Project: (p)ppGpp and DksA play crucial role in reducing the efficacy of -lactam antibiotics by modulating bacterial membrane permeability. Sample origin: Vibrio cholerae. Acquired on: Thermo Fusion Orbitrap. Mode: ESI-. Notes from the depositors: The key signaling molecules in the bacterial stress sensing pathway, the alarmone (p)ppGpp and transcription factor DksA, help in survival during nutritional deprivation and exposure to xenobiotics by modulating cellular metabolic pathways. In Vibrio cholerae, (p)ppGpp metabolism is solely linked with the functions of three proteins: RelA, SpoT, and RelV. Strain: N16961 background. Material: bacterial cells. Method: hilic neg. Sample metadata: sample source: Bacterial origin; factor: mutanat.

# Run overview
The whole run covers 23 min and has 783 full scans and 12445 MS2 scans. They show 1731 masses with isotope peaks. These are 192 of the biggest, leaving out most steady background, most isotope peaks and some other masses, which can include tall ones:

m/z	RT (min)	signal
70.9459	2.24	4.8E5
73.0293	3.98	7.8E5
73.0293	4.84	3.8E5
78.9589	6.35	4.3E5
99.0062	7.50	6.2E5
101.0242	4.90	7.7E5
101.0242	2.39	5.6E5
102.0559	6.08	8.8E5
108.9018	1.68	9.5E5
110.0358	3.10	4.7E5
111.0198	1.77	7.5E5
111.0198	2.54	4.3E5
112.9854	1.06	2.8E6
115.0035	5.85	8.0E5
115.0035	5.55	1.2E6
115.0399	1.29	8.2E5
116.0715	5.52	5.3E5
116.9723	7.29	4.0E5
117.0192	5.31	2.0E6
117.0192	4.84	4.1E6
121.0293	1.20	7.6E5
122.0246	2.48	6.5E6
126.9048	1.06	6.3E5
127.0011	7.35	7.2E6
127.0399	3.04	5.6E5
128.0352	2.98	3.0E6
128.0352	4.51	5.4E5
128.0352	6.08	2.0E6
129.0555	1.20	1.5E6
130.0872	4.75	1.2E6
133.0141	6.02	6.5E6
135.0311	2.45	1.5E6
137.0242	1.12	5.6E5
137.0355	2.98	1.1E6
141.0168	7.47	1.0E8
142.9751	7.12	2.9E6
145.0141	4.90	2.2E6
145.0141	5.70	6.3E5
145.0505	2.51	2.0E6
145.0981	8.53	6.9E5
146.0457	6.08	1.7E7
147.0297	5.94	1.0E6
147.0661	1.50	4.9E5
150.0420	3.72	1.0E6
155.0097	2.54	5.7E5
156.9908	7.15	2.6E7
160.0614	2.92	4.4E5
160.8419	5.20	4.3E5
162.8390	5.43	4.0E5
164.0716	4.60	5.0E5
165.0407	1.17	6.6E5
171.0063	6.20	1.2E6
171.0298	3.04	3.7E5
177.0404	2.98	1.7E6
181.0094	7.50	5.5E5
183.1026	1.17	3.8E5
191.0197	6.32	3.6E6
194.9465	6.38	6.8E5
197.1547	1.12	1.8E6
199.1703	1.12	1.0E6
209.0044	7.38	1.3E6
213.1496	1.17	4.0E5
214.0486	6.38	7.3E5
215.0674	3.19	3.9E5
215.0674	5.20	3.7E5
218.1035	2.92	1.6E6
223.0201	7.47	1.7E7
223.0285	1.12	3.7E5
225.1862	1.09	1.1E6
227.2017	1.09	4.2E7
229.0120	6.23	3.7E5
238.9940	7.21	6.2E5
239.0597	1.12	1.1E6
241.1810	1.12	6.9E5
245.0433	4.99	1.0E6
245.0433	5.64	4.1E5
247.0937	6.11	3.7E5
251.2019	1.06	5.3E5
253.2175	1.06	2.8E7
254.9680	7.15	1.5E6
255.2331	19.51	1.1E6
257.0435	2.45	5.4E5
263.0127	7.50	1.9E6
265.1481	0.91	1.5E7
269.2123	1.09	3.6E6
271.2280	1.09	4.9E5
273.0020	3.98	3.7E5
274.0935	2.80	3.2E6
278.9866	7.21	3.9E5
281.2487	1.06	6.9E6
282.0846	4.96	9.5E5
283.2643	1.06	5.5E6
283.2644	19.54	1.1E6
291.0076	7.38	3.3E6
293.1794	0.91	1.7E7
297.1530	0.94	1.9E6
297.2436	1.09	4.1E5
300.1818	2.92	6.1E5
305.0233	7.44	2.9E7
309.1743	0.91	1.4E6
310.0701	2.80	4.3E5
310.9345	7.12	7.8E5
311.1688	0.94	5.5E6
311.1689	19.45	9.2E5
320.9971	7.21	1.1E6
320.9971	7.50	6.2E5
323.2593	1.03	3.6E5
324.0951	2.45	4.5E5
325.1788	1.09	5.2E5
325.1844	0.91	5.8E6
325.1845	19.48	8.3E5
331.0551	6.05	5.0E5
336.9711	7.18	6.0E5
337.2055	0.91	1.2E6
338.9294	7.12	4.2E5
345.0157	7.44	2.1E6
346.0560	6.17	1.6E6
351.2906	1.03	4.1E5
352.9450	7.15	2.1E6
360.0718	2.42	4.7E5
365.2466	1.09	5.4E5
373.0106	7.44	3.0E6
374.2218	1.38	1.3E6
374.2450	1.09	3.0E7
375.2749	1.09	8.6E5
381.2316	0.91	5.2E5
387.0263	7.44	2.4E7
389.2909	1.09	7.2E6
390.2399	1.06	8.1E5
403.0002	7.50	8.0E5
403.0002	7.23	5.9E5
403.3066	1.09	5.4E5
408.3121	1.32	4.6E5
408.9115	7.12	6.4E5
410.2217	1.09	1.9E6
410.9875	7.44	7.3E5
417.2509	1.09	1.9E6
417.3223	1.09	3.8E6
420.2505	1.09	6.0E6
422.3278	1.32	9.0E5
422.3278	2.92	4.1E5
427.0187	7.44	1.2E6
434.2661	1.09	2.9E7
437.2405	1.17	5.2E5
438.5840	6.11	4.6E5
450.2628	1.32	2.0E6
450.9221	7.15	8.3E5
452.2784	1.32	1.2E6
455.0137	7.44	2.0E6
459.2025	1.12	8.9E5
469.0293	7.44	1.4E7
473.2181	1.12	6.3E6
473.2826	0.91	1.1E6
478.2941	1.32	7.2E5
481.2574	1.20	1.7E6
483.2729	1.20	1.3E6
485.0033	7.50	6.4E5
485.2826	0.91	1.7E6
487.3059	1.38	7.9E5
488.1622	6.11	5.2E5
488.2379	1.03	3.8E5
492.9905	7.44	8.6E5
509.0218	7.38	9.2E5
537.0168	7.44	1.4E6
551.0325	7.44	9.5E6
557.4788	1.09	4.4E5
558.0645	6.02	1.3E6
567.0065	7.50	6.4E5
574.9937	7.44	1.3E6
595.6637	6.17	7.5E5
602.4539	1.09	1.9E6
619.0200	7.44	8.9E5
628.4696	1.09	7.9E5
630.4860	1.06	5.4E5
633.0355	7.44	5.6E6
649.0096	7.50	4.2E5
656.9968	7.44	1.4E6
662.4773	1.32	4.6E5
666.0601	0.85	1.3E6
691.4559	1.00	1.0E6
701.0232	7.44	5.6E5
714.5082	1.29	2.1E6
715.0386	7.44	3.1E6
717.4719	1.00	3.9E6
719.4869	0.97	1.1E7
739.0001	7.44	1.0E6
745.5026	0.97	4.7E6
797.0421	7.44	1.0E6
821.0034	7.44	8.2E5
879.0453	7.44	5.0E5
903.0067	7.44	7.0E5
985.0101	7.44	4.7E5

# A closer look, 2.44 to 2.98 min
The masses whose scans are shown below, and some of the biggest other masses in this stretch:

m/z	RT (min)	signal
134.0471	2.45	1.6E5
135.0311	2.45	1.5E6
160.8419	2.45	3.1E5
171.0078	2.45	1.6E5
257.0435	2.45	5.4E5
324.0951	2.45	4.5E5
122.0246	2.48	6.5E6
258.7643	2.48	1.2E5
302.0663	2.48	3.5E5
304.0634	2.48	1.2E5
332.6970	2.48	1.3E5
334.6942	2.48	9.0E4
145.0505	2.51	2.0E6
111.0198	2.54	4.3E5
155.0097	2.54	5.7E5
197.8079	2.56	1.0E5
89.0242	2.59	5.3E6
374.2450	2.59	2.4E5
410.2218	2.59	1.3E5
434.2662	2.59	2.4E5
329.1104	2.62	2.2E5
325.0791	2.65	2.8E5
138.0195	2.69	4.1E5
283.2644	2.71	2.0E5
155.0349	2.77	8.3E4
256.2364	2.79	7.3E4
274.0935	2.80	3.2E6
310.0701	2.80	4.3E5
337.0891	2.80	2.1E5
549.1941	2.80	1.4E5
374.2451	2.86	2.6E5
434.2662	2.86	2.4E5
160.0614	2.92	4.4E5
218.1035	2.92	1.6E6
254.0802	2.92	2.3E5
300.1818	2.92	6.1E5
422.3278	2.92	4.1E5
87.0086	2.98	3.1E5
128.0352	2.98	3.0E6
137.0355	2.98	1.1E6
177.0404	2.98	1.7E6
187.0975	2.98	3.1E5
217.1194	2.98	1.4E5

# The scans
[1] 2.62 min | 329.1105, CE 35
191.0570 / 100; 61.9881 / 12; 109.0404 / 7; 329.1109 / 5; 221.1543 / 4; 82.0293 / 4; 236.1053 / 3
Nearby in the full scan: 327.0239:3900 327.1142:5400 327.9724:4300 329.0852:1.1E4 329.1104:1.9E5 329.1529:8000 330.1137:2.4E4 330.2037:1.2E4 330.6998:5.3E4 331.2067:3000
The ion is best explained as C12H17N4O7-.
Fragment ions:
  329.1109 C12H17N4O7- (precursor)
  191.0570 C8H7N4O2-
  109.0404 C5H5N2O-

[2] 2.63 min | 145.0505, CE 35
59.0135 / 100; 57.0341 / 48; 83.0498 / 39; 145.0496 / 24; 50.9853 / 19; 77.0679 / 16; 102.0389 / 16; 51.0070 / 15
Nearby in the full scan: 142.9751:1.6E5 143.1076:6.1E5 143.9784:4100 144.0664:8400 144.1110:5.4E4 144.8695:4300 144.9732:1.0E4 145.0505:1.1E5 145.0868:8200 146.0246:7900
Ion formula C6H9O4-; adduct and structure open. (p = 1.00).
Fragment ions:
  145.0496 C6H9O4- (precursor)
  83.0498 C5H7O- (CH2O3 lost)
  59.0135 C2H3O2- (C4H6O2 lost)
  57.0341 C3H5O- (C3H4O3 lost)

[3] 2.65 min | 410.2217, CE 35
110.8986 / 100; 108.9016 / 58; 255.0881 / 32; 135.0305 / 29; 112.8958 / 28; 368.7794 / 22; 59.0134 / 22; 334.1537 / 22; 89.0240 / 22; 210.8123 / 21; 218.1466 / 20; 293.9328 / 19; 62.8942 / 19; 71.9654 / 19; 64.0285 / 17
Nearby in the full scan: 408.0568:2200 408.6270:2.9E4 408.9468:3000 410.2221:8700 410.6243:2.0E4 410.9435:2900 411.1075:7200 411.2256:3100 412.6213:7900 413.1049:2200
No confident match or formula. The spectrum may be mixed.

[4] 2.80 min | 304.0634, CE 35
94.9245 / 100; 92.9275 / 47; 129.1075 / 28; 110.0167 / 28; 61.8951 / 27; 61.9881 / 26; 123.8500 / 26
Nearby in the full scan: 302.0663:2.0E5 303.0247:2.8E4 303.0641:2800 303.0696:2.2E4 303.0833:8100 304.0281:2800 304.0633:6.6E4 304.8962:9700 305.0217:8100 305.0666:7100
Likely inorganic or metal-containing ion. (p = 0.65)

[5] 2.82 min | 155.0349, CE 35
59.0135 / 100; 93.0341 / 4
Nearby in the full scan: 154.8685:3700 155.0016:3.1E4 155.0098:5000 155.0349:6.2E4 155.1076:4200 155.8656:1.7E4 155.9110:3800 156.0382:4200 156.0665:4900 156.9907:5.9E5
Ion formula C7H7O4-; adduct and structure open. (p = 0.99).
Fragment ions:
  59.0135 C2H3O2- (C5H4O2 lost)

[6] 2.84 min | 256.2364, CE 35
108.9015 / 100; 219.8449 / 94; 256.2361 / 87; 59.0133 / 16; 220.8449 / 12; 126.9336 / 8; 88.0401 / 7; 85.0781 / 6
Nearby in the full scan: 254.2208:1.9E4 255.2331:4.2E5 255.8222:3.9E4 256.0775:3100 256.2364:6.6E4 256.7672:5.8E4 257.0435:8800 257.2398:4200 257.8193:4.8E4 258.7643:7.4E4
Ion formula C16H31O2-; adduct and structure open. The selected precursor is its M+1 isotope peak. The spectrum may be mixed.

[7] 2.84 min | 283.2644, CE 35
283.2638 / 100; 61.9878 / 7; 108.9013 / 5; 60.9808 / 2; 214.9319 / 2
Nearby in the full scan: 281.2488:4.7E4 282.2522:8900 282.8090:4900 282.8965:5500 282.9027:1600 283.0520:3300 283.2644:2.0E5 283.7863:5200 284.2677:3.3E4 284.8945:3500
Tentative composition C18H35O2-.

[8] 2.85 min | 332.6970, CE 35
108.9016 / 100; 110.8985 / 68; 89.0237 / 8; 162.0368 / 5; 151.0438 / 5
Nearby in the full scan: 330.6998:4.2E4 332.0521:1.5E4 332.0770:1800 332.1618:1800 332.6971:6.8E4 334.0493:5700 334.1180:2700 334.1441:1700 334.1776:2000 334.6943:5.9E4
Likely inorganic or metal-containing ion. (p = 0.80)

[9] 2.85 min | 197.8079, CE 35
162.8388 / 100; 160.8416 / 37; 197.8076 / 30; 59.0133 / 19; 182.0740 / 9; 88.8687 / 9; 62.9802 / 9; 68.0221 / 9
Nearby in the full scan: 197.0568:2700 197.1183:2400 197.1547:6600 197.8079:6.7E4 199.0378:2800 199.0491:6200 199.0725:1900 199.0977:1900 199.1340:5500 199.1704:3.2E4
Likely inorganic or metal-containing ion. (p = 0.80)

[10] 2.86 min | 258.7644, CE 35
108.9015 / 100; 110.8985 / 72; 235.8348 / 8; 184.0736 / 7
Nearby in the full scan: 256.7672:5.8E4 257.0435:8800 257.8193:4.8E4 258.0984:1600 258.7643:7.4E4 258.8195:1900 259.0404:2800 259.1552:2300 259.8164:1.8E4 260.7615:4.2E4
Likely inorganic or metal-containing ion. (p = 0.65)

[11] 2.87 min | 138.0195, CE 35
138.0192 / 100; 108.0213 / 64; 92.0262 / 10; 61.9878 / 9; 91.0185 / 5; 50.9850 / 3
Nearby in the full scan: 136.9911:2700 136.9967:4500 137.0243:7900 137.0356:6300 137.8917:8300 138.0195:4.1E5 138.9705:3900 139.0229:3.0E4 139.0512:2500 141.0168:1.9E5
Ion formula C6H4NO3-; adduct and structure open.

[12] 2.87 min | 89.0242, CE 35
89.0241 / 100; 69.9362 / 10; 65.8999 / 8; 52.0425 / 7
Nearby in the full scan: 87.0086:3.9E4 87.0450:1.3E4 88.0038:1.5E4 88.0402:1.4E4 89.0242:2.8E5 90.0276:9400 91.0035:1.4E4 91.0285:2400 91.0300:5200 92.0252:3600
Ion formula C3H5O3-; adduct and structure open. A better scan would help confirm this.

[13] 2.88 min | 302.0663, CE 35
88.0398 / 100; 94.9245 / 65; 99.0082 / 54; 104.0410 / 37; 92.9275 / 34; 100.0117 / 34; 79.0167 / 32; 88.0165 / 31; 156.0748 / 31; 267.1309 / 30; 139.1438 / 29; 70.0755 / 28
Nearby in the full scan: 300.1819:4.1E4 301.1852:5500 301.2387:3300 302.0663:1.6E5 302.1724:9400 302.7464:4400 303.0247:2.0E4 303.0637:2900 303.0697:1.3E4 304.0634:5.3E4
Tentative composition C10H13ClN5O4-. A better scan would help confirm this.

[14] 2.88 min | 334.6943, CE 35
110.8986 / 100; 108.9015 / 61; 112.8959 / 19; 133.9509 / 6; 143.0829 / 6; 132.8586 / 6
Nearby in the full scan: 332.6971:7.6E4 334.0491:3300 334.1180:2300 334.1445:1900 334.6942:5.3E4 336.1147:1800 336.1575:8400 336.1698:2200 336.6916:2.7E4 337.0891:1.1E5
Likely inorganic or metal-containing ion. (p = 0.80)

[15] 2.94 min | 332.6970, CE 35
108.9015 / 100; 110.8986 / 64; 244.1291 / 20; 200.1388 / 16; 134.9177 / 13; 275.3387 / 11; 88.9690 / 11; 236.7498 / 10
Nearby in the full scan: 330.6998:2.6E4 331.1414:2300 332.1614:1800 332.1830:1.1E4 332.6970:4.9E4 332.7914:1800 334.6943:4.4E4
Likely inorganic or metal-containing ion. A better scan would help confirm this. (p = 0.78)

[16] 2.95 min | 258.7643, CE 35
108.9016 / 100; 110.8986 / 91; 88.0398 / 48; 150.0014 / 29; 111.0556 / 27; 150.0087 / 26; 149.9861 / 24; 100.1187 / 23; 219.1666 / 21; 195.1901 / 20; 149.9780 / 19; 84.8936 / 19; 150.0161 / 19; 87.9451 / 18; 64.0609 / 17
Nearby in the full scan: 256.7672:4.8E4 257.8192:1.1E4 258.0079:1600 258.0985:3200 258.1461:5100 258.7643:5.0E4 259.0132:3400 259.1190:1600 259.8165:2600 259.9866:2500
Not annotated.

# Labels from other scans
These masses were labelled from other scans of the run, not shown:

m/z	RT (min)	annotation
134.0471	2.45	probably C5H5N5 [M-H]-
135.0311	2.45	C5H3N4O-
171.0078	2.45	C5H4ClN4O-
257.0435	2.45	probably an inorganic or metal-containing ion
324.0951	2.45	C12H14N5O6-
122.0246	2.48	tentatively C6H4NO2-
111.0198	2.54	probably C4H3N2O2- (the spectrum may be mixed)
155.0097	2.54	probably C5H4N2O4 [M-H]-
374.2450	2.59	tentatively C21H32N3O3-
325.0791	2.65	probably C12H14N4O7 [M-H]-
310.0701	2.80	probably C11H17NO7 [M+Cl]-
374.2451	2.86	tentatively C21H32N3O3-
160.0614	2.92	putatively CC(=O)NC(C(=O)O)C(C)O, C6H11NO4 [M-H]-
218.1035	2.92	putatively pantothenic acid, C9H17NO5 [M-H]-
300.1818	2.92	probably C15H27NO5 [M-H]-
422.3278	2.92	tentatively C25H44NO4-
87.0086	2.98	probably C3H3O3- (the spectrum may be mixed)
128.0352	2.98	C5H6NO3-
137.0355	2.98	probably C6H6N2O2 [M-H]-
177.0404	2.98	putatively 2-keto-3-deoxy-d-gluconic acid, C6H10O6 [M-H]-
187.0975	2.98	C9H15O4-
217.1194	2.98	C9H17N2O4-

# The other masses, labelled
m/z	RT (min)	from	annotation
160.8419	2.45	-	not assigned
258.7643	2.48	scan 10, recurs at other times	probably an inorganic or metal-containing ion (perhaps background, or a peak's tail)
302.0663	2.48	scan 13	tentatively C10H13ClN5O4-
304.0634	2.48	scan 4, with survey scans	probably an isotope peak of 302.0663
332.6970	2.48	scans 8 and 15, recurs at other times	probably an inorganic or metal-containing ion (perhaps background, or a peak's tail)
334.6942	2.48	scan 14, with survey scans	probably an isotope peak of 332.6970
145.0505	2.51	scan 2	C6H9O4-
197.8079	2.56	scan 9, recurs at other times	probably an inorganic or metal-containing ion (perhaps background, or a peak's tail)
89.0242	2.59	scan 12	probably C3H5O3-
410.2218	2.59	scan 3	not assigned
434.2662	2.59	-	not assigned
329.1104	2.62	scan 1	C12H17N4O7-
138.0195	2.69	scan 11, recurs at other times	probably C6H4NO3- (perhaps background, or a peak's tail)
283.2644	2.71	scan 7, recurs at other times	tentatively C18H35O2- (perhaps background, or a peak's tail)
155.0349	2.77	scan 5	C7H7O4-
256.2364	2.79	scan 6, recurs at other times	perhaps an isotope peak of C16H31O2- (perhaps background, or a peak's tail)
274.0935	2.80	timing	probably [M-H]- of the molecule that gives 310.0701 (C11H17NO7)
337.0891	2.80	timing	probably [M+NO3]- of the molecule that gives 310.0701 (C11H17NO7)
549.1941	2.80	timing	probably [2M-H]- of the molecule that gives 310.0701 (C11H17NO7)
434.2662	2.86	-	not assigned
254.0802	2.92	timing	probably [M+Cl]- of the molecule that gives 218.1035 (putatively pantothenic acid)

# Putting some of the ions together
- At 2.80 min, 4 masses probably come from one molecule, C11H17NO7: 310.0701 [M+Cl]-, 274.0935 [M-H]-, 337.0891 [M+NO3]- and 549.1941 [2M-H]-.
- At 2.92 min, 2 masses probably come from one molecule, putatively pantothenic acid (C9H17NO5): 218.1035 [M-H]- and 254.0802 [M+Cl]-.